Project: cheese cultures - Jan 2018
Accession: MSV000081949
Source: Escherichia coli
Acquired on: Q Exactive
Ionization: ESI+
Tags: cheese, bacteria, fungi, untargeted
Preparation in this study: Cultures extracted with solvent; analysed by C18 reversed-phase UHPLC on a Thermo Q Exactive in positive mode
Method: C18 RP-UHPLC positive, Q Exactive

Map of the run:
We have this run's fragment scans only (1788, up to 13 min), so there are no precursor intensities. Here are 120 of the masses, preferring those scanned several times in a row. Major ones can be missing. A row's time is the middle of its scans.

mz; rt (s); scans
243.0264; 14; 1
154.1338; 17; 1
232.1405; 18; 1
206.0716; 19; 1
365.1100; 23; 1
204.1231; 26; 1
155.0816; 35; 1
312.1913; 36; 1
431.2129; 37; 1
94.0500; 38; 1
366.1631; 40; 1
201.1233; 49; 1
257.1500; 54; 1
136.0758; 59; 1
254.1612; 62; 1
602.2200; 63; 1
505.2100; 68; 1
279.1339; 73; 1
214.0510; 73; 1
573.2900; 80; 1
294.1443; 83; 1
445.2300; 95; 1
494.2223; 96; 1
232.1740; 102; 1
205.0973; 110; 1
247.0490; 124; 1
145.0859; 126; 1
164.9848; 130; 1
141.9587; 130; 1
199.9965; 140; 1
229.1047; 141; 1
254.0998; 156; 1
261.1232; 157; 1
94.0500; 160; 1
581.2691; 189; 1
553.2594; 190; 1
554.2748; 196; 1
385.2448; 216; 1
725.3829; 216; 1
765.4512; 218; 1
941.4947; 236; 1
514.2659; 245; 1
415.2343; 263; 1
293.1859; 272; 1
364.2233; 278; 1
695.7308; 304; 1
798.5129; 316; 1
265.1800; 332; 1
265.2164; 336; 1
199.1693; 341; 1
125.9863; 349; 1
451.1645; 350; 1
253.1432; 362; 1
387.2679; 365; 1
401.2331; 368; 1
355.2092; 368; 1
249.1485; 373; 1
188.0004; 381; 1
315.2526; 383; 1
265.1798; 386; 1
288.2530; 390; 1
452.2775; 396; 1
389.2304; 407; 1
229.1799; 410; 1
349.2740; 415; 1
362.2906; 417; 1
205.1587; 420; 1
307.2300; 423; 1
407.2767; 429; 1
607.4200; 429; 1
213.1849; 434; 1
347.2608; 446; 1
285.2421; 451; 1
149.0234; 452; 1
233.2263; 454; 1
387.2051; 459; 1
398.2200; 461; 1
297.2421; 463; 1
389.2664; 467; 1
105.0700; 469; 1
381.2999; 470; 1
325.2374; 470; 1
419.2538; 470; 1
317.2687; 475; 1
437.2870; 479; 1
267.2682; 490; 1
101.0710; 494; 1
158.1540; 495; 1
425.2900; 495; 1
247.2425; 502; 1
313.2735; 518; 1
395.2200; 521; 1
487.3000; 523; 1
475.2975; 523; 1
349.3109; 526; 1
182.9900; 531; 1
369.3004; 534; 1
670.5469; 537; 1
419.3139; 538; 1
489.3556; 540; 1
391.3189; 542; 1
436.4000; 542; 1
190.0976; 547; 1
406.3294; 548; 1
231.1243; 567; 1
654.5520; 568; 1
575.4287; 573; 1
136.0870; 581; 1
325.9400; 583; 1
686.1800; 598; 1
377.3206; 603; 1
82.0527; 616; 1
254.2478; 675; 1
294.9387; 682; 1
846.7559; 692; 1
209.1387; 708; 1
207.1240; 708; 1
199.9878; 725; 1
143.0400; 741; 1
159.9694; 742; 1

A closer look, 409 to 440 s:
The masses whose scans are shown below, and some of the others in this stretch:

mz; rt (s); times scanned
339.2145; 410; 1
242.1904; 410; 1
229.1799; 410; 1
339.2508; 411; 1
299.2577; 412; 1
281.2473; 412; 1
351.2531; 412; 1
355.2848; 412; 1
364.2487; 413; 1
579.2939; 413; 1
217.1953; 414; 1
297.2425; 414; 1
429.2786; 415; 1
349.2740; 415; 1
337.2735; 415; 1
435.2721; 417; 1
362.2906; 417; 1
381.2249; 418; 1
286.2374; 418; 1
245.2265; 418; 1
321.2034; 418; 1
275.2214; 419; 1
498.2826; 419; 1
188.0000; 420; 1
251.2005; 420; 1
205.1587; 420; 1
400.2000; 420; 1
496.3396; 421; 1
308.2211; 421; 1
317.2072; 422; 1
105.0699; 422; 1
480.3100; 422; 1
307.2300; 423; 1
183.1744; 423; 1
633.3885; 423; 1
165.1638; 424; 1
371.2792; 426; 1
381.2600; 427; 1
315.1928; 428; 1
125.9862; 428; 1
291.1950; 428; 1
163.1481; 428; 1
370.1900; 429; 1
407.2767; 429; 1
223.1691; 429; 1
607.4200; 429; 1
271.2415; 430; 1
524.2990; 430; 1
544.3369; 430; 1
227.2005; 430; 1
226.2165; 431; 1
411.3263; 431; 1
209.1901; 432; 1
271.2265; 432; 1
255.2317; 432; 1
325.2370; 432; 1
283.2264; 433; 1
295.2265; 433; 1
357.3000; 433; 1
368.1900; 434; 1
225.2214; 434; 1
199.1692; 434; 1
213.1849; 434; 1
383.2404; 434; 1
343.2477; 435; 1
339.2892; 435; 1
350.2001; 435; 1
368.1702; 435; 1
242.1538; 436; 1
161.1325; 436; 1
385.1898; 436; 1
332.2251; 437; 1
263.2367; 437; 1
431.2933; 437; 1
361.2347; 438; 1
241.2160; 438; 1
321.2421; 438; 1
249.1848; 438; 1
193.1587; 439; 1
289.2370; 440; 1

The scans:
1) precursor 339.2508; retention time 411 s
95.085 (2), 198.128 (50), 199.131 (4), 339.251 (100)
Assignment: Ion formula probably C18H36NaO4+. This scan alone may not settle the call.

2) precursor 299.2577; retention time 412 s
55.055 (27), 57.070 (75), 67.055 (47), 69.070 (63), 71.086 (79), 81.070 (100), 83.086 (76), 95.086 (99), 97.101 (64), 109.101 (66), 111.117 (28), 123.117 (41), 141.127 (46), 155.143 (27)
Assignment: C18H35O3+; most likely C18H34O3 as [M+H]+. No structure assigned. Class: Fatty Acyls.
Fragment ions:
  m/z 155.143 C10H19O+
  m/z 141.127 C9H17O+
  m/z 123.117 C9H15+
  m/z 111.117 C8H15+
  m/z 109.101 C8H13+
  m/z 97.101 C7H13+
  m/z 95.086 C7H11+
  m/z 83.086 C6H11+
  m/z 81.070 C6H9+
  m/z 71.086 C5H11+
  m/z 69.070 C5H9+
  m/z 67.055 C5H7+
  m/z 57.070 C4H9+
  m/z 55.055 C4H7+

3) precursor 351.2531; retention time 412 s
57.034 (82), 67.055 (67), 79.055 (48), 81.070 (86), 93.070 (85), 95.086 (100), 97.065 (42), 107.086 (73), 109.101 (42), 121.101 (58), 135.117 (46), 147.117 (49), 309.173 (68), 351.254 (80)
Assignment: C21H35O4+; most likely C21H34O4 as [M+H]+. No structure assigned.
Fragment ions:
  m/z 351.254 C21H35O4+ precursor
  m/z 147.117 C11H15+
  m/z 135.117 C10H15+
  m/z 121.101 C9H13+
  m/z 109.101 C8H13+
  m/z 107.086 C8H11+
  m/z 97.065 C6H9O+
  m/z 95.086 C7H11+
  m/z 93.070 C7H9+
  m/z 81.070 C6H9+
  m/z 79.055 C6H7+
  m/z 67.055 C5H7+
  m/z 57.034 C3H5O+

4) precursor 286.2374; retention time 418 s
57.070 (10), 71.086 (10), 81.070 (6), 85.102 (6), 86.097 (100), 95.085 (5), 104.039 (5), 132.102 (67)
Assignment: Tentatively 2-(decanoylamino)hexanoic acid, CCCCCCCCCC(=O)NC(CCCC)C(=O)O or a related isomer (C16H31NO3, [M+H]+). Class: Carboxylic acids and derivatives.
Fragment ions:
  m/z 132.102 C6H14NO2+
  m/z 95.085 C7H11+
  m/z 86.097 C5H12N+
  m/z 85.102 C6H13+
  m/z 81.070 C6H9+
  m/z 71.086 C5H11+
  m/z 57.070 C4H9+

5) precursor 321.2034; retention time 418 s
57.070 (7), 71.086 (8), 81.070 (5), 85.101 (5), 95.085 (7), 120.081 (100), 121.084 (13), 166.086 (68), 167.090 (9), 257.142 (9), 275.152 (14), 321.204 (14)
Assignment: Small ions: 120.081 C8H10N+, 95.085 C7H11+, 71.086 C5H11+, 57.070 C4H9+.

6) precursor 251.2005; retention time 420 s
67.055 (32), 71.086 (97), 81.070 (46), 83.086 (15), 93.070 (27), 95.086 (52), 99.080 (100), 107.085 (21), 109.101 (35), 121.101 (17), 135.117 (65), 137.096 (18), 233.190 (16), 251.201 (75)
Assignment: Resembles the [M+H-H2O]+ spectrum of FA 18:2;O (m/z 279.2319); the precursor differs by -C2H4. That gives C16H27O2+. The formula is firmer than the structure.
Fragment ions:
  m/z 251.201 C16H27O2+ precursor
  m/z 233.190 C16H25O+ loss of H2O
  m/z 137.096 C9H13O+
  m/z 135.117 C10H15+
  m/z 121.101 C9H13+
  m/z 109.101 C8H13+
  m/z 107.085 C8H11+
  m/z 99.080 C6H11O+
  m/z 95.086 C7H11+
  m/z 93.070 C7H9+
  m/z 83.086 C6H11+
  m/z 81.070 C6H9+
  m/z 71.086 C5H11+
  m/z 67.055 C5H7+

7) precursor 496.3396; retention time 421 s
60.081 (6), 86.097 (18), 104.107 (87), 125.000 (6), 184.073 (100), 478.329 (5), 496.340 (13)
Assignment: lysophosphatidylcholine; LPC 16:0; C24H50NO7P; [M+H]+.
Fragment ions:
  m/z 496.340 C24H51NO7P+ precursor
  m/z 478.329 C24H49NO6P+ loss of H2O
  m/z 184.073 C5H15NO4P+
  m/z 125.000 C2H6O4P+
  m/z 104.107 C5H14NO+
  m/z 86.097 C5H12N+
  m/z 60.081 C3H10N+

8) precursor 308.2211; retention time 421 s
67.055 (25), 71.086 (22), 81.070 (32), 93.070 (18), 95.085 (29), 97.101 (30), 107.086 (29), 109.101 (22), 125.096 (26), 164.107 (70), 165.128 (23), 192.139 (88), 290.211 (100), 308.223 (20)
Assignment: Composition C18H30NO3+; not identified further.
Fragment ions:
  m/z 308.223 C18H30NO3+ precursor
  m/z 290.211 C18H28NO2+ loss of H2O
  m/z 192.139 C12H18NO+
  m/z 165.128 C11H17O+
  m/z 164.107 C10H14NO+
  m/z 125.096 C8H13O+
  m/z 109.101 C8H13+
  m/z 107.086 C8H11+
  m/z 97.101 C7H13+
  m/z 95.085 C7H11+
  m/z 93.070 C7H9+
  m/z 81.070 C6H9+
  m/z 71.086 C5H11+
  m/z 67.055 C5H7+

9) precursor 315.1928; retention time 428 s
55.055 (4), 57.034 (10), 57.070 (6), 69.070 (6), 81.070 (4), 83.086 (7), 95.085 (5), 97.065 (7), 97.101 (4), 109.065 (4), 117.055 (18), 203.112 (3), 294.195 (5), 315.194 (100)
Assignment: Composition C18H28NaO3+; not identified further. Another ion of the same compound would help confirm this.
Fragment ions:
  m/z 315.194 C18H28NaO3+ precursor
  m/z 117.055 C5H9O3+
  m/z 109.065 C7H9O+
  m/z 97.101 C7H13+
  m/z 97.065 C6H9O+
  m/z 95.085 C7H11+
  m/z 83.086 C6H11+
  m/z 81.070 C6H9+
  m/z 69.070 C5H9+
  m/z 57.070 C4H9+
  m/z 57.034 C3H5O+
  m/z 55.055 C4H7+

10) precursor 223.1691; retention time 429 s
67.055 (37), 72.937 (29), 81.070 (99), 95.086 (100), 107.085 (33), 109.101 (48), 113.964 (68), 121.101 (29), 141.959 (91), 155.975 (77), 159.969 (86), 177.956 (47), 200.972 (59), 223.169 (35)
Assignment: Composition C14H23O2+; not identified further. Another ion of the same compound would help confirm this. Some main peaks are unassigned, so the spectrum may be mixed.

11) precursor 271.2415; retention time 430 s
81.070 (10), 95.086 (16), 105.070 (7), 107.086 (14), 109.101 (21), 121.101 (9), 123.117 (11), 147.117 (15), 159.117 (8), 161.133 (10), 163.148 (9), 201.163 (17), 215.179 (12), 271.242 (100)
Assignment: Composition C20H31+; not identified further.
Fragment ions:
  m/z 271.242 C20H31+ precursor
  m/z 215.179 C16H23+ loss of C4H8
  m/z 201.163 C15H21+ loss of C5H10
  m/z 163.148 C12H19+
  m/z 161.133 C12H17+
  m/z 159.117 C12H15+
  m/z 147.117 C11H15+
  m/z 123.117 C9H15+
  m/z 121.101 C9H13+
  m/z 109.101 C8H13+
  m/z 107.086 C8H11+
  m/z 105.070 C8H9+
  m/z 95.086 C7H11+
  m/z 81.070 C6H9+

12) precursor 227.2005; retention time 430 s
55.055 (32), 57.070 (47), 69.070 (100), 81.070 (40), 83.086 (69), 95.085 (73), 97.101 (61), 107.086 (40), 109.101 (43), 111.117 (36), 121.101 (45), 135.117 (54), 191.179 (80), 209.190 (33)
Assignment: Lipid FA 14:1 (C14H26O2, [M+H]+), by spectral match. Belongs to fatty acid.
Fragment ions:
  m/z 209.190 C14H25O+ loss of H2O
  m/z 191.179 C14H23+ loss of 2 H2O
  m/z 121.101 C9H13+
  m/z 111.117 C8H15+
  m/z 109.101 C8H13+
  m/z 107.086 C8H11+
  m/z 97.101 C7H13+
  m/z 95.085 C7H11+
  m/z 83.086 C6H11+
  m/z 81.070 C6H9+
  m/z 69.070 C5H9+
  m/z 57.070 C4H9+
  m/z 55.055 C4H7+

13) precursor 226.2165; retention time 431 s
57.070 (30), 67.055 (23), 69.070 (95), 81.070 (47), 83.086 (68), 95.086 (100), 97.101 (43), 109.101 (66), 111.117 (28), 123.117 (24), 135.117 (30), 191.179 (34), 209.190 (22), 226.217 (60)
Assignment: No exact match. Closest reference: FA 14:1 ([M+H]+ 227.2006), shifted by -0.9840 (+HN -O). Ion C14H28NO+, neutral C14H27NO. Reads as O replaced by NH (such as acid to amide). The scaffold is a hypothesis.
Fragment ions:
  m/z 226.217 C14H28NO+ precursor
  m/z 209.190 C14H25O+ loss of NH3
  m/z 191.179 C14H23+ loss of H2O + NH3
  m/z 123.117 C9H15+
  m/z 111.117 C8H15+
  m/z 109.101 C8H13+
  m/z 97.101 C7H13+
  m/z 95.086 C7H11+
  m/z 83.086 C6H11+
  m/z 81.070 C6H9+
  m/z 69.070 C5H9+
  m/z 67.055 C5H7+
  m/z 57.070 C4H9+

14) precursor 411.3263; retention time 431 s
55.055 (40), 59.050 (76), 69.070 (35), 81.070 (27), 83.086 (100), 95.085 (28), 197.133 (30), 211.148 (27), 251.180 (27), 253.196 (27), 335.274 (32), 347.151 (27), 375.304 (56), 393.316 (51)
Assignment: C28H43O2+; most likely C28H42O2 as [M+H]+. No structure assigned.
Structure candidates, most likely first:
  CC(C=CC(C)C(C)(C)O)C1CCC2C3=CC=C4CC(O)CCC4(C)C3=CCC21C as [M+H]+ (in silico): 13%
  1,25-Dihydroxylumisterol(3), CC(C=CC(C)C(C)(C)O)C1CCC2C3=CC=C4CC(O)CC(O)C4(C)C3CCC21C as [M+H-H2O]+: 4%
  not listed: 83%
Fragment ions:
  m/z 393.316 C28H41O+ loss of H2O
  m/z 375.304 C28H39+ loss of 2 H2O
  m/z 335.274 C25H35+ loss of C3H8O2
  m/z 253.196 C19H25+
  m/z 251.180 C19H23+
  m/z 211.148 C16H19+
  m/z 197.133 C15H17+
  m/z 95.085 C7H11+
  m/z 83.086 C6H11+
  m/z 81.070 C6H9+
  m/z 69.070 C5H9+
  m/z 59.050 C3H7O+
  m/z 55.055 C4H7+

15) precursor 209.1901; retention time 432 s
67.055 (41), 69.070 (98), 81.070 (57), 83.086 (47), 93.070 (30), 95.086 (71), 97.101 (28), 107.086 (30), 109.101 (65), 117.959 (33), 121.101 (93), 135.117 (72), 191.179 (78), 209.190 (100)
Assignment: Appears at about the same time as scan 12, and the two masses fit one molecule, C14H26O2, as [M+H]+ there and [M+H-H2O]+ here. The ion is then C14H25O+.
Fragment ions:
  m/z 209.190 C14H25O+ precursor
  m/z 191.179 C14H23+ loss of H2O
  m/z 135.117 C10H15+ loss of C4H10O
  m/z 121.101 C9H13+ loss of C5H12O
  m/z 109.101 C8H13+
  m/z 107.086 C8H11+
  m/z 97.101 C7H13+
  m/z 95.086 C7H11+
  m/z 93.070 C7H9+
  m/z 83.086 C6H11+
  m/z 81.070 C6H9+
  m/z 69.070 C5H9+
  m/z 67.055 C5H7+

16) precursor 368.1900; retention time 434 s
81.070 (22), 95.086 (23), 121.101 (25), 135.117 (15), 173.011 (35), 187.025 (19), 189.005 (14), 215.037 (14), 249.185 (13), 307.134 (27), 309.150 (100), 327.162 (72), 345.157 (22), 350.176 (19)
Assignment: Small ions: 135.117 C10H15+, 121.101 C9H13+, 95.086 C7H11+, 81.070 C6H9+.

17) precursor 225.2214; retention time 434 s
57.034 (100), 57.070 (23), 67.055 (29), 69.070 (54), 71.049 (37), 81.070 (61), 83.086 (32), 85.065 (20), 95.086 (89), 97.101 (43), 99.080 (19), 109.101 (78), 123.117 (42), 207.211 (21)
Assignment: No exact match. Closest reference: FA 16:1 ([M+H-H2O]+ 237.2213), shifted by -12.0000 (-C). Ion formula C15H29O+. Treat the relationship as a lead only.
Fragment ions:
  m/z 207.211 C15H27+ loss of H2O
  m/z 123.117 C9H15+
  m/z 109.101 C8H13+
  m/z 99.080 C6H11O+
  m/z 97.101 C7H13+
  m/z 95.086 C7H11+
  m/z 85.065 C5H9O+
  m/z 83.086 C6H11+
  m/z 81.070 C6H9+
  m/z 71.049 C4H7O+
  m/z 69.070 C5H9+
  m/z 67.055 C5H7+
  m/z 57.070 C4H9+
  m/z 57.034 C3H5O+

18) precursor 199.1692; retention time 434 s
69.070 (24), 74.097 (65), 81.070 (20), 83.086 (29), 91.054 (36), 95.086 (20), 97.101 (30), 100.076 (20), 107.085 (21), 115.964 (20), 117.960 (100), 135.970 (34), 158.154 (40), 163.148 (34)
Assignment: Composition C12H23O2+; not identified further.

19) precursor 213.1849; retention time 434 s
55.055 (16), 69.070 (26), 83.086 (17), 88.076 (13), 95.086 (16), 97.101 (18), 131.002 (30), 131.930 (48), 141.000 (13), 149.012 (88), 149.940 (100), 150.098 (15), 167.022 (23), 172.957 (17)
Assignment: Composition C13H25O2+; not identified further. Some main peaks are unassigned, so the spectrum may be mixed.

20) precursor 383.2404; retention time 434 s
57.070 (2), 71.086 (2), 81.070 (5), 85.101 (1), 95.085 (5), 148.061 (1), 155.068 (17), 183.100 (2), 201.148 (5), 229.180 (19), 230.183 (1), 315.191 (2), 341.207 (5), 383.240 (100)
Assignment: Small ions: 95.085 C7H11+, 85.101 C6H13+, 81.070 C6H9+, 71.086 C5H11+, 57.070 C4H9+.

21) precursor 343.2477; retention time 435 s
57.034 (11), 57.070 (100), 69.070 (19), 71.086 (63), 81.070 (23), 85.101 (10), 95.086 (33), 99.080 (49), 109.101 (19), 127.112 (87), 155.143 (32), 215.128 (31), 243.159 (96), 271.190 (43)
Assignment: Ion formula probably C19H35O5+.
Fragment ions:
  m/z 271.190 C15H27O4+ loss of C4H8O
  m/z 243.159 C13H23O4+
  m/z 215.128 C11H19O4+
  m/z 155.143 C10H19O+
  m/z 127.112 C8H15O+
  m/z 109.101 C8H13+
  m/z 99.080 C6H11O+
  m/z 95.086 C7H11+
  m/z 85.101 C6H13+
  m/z 81.070 C6H9+
  m/z 71.086 C5H11+
  m/z 69.070 C5H9+
  m/z 57.070 C4H9+
  m/z 57.034 C3H5O+

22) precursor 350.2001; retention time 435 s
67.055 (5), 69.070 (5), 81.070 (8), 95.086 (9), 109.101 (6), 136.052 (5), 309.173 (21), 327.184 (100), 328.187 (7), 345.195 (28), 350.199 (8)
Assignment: Small ions: 109.101 C8H13+, 95.086 C7H11+, 81.070 C6H9+.

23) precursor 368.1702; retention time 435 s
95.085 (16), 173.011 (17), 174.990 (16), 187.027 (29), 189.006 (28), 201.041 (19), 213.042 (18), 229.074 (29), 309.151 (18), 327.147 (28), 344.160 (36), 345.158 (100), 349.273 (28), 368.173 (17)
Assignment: Ion formula probably C18H26NO7+. The call may need more than this one scan.

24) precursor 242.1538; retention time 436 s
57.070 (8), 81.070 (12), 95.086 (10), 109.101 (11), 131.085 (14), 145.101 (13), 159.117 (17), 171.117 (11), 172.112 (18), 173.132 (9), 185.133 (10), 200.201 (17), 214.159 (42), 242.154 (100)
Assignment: Composition C16H20NO+; not identified further.
Fragment ions:
  m/z 242.154 C16H20NO+ precursor
  m/z 214.159 C15H20N+ loss of CO
  m/z 185.133 C14H17+ loss of C2H3NO
  m/z 173.132 C13H17+ loss of C3H3NO
  m/z 172.112 C12H14N+ loss of C4H6O
  m/z 171.117 C13H15+ loss of C3H5NO
  m/z 159.117 C12H15+ loss of C4H5NO
  m/z 145.101 C11H13+ loss of C5H7NO
  m/z 131.085 C10H11+
  m/z 109.101 C8H13+
  m/z 95.086 C7H11+
  m/z 81.070 C6H9+
  m/z 57.070 C4H9+

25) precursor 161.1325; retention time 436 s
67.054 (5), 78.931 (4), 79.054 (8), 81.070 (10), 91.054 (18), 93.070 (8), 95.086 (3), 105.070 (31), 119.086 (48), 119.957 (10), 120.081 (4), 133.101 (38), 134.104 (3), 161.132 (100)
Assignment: Composition C12H17+; not identified further.
Fragment ions:
  m/z 161.132 C12H17+ precursor
  m/z 133.101 C10H13+ loss of C2H4
  m/z 119.086 C9H11+ loss of C3H6
  m/z 105.070 C8H9+ loss of C4H8
  m/z 95.086 C7H11+ loss of C5H6
  m/z 93.070 C7H9+ loss of C5H8
  m/z 91.054 C7H7+ loss of C5H10
  m/z 81.070 C6H9+ loss of C6H8
  m/z 79.054 C6H7+ loss of C6H10
  m/z 67.054 C5H7+ loss of C7H10

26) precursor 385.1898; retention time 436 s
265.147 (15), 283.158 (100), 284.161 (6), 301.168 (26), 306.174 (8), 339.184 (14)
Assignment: Precursor loses CH2O2 to 339.184. Candidate ion formulas, none certain: C17H29N4O4S+, score 0.13.

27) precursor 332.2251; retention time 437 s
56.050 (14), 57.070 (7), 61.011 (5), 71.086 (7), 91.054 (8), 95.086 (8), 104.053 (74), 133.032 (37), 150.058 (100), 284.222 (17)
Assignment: Level 2: Met-C12:0 | C17H33NO3S | [M+H]+ | CCCCCCCCCCCC(=O)NC(CCSC)C(=O)O The spectrum does not place double bonds or branches.
Fragment ions:
  m/z 284.222 C16H30NO3+ loss of CH4S
  m/z 150.058 C5H12NO2S+
  m/z 133.032 C5H9O2S+
  m/z 104.053 C4H10NS+
  m/z 95.086 C7H11+
  m/z 71.086 C5H11+
  m/z 61.011 C2H5S+
  m/z 57.070 C4H9+
  m/z 56.050 C3H6N+

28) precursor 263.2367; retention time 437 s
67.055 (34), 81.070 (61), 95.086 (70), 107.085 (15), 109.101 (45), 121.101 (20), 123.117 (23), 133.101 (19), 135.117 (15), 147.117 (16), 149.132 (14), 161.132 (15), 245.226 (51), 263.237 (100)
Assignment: Composition C18H31O+; not identified further. Class: Fatty Acyls.
Fragment ions:
  m/z 263.237 C18H31O+ precursor
  m/z 245.226 C18H29+ loss of H2O
  m/z 161.132 C12H17+
  m/z 149.132 C11H17+
  m/z 147.117 C11H15+
  m/z 135.117 C10H15+
  m/z 133.101 C10H13+
  m/z 123.117 C9H15+
  m/z 121.101 C9H13+
  m/z 109.101 C8H13+
  m/z 107.085 C8H11+
  m/z 95.086 C7H11+
  m/z 81.070 C6H9+
  m/z 67.055 C5H7+

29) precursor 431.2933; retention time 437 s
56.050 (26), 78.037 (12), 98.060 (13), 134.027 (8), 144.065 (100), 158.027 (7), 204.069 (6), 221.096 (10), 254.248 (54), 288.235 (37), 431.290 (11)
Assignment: Small ions: 144.065 C6H10NO3+, 56.050 C3H6N+. Candidate ion formulas, none certain: C22H43N2O4S+, score 0.43.

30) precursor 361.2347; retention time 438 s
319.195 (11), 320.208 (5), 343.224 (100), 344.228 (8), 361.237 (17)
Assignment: C20H34NaO4+; most likely C20H34O4 as [M+Na]+. No structure assigned.
Fragment ions:
  m/z 361.237 C20H34NaO4+ precursor
  m/z 343.224 C20H32NaO3+ loss of H2O

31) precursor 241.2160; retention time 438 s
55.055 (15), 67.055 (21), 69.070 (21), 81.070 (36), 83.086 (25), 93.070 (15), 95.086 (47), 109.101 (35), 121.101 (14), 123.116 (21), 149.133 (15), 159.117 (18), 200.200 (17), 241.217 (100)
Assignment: Composition C15H29O2+; not identified further.
Fragment ions:
  m/z 241.217 C15H29O2+ precursor
  m/z 123.116 C9H15+
  m/z 121.101 C9H13+
  m/z 109.101 C8H13+
  m/z 95.086 C7H11+
  m/z 93.070 C7H9+
  m/z 83.086 C6H11+
  m/z 81.070 C6H9+
  m/z 69.070 C5H9+
  m/z 67.055 C5H7+
  m/z 55.055 C4H7+

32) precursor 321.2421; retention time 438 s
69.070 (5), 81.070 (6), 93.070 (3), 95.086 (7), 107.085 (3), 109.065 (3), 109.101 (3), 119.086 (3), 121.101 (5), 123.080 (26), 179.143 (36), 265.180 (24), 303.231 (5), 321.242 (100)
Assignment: A weak lead: FA 20:4;O, C20H32O3, [M+H]+.
Fragment ions:
  m/z 321.242 C20H33O3+ precursor
  m/z 303.231 C20H31O2+ loss of H2O
  m/z 265.180 C16H25O3+ loss of C4H8
  m/z 179.143 C12H19O+
  m/z 123.080 C8H11O+
  m/z 121.101 C9H13+
  m/z 119.086 C9H11+
  m/z 109.101 C8H13+
  m/z 109.065 C7H9O+
  m/z 107.085 C8H11+
  m/z 95.086 C7H11+
  m/z 93.070 C7H9+
  m/z 81.070 C6H9+
  m/z 69.070 C5H9+

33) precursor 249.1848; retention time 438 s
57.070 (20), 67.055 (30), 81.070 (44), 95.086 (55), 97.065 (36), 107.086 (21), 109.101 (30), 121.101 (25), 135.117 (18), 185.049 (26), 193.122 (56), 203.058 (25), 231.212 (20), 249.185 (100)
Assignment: Composition C16H25O2+; not identified further.
Fragment ions:
  m/z 249.185 C16H25O2+ precursor
  m/z 193.122 C12H17O2+ loss of C4H8
  m/z 135.117 C10H15+
  m/z 121.101 C9H13+
  m/z 109.101 C8H13+
  m/z 107.086 C8H11+
  m/z 97.065 C6H9O+
  m/z 95.086 C7H11+
  m/z 81.070 C6H9+
  m/z 67.055 C5H7+
  m/z 57.070 C4H9+

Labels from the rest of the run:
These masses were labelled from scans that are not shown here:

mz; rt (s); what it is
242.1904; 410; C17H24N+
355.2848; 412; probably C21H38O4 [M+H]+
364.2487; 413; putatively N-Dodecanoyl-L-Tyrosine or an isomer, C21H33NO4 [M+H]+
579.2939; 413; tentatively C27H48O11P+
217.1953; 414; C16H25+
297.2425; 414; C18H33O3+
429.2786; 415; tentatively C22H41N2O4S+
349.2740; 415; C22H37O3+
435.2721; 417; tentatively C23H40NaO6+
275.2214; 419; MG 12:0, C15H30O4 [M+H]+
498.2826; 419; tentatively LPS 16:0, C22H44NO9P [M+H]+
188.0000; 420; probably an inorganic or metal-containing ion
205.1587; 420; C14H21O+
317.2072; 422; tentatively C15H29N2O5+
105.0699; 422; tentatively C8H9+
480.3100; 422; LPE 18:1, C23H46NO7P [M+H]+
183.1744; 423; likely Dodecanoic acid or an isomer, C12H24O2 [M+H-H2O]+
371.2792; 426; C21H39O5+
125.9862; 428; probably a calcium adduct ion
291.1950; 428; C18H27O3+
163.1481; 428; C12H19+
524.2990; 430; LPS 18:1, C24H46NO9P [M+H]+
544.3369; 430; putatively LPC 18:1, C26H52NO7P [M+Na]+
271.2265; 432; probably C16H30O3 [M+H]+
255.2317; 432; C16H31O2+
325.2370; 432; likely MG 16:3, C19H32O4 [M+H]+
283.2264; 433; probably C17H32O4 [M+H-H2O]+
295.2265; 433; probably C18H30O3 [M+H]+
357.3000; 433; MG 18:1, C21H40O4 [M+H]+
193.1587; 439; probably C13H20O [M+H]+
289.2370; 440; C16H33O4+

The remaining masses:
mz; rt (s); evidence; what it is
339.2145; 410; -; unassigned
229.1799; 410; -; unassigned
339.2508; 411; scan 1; tentatively C18H36NaO4+
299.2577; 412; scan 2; probably C18H34O3 [M+H]+
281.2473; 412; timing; probably [M+H-H2O]+ of the molecule that gives 299.2577 (C18H34O3)
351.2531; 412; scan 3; probably C21H34O4 [M+H]+
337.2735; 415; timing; probably [M+H-H2O]+ of the molecule that gives 355.2848 (C21H38O4)
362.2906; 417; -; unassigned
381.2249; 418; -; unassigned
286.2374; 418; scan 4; tentatively 2-(decanoylamino)hexanoic acid or an isomer, C16H31NO3 [M+H]+
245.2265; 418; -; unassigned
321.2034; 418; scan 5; unassigned
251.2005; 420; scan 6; C16H27O2+
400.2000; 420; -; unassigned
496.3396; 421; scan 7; LPC 16:0, C24H50NO7P [M+H]+
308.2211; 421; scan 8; C18H30NO3+
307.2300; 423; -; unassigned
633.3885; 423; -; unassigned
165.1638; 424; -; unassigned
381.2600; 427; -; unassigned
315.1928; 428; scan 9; probably C18H28NaO3+
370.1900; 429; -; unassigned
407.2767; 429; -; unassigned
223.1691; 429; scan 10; probably C14H23O2+ (the spectrum may be mixed)
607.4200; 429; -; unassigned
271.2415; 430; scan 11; C20H31+
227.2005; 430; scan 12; putatively FA 14:1, C14H26O2 [M+H]+
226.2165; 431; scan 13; probably C14H27NO [M+H]+
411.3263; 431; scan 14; probably C28H42O2 [M+H]+
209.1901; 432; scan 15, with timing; probably [M+H-H2O]+ of the molecule that gives 227.2005 (putatively FA 14:1)
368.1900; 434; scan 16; unassigned
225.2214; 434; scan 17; C15H29O+
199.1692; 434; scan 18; probably C12H23O2+
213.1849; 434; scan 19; probably C13H25O2+ (the spectrum may be mixed)
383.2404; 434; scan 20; unassigned
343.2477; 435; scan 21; tentatively C19H35O5+
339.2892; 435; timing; probably [M+H-H2O]+ of the molecule that gives 357.3000 (MG 18:1)
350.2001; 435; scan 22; unassigned
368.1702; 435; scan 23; tentatively C18H26NO7+
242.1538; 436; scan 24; C16H20NO+
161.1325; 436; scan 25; C12H17+
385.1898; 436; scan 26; unassigned
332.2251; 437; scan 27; putatively Met-C12:0 or an isomer, C17H33NO3S [M+H]+
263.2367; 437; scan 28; C18H31O+
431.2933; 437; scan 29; unassigned
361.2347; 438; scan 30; probably C20H34O4 [M+Na]+
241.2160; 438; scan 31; C15H29O2+
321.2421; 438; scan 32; tentatively FA 20:4;O, C20H32O3 [M+H]+
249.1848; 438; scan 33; C16H25O2+

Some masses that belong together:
- At 412 s, 2 masses probably come from one molecule, C18H34O3: 299.2577 [M+H]+ and 281.2473 [M+H-H2O]+.
- At 412 s, 2 masses probably come from one molecule, C21H38O4: 355.2848 [M+H]+ and 337.2735 [M+H-H2O]+.
- At 430 s, 2 masses probably come from one molecule, putatively FA 14:1 (C14H26O2): 227.2005 [M+H]+ and 209.1901 [M+H-H2O]+.
- At 433 s, 2 masses probably come from one molecule, MG 18:1 (C21H40O4): 357.3000 [M+H]+ and 339.2892 [M+H-H2O]+.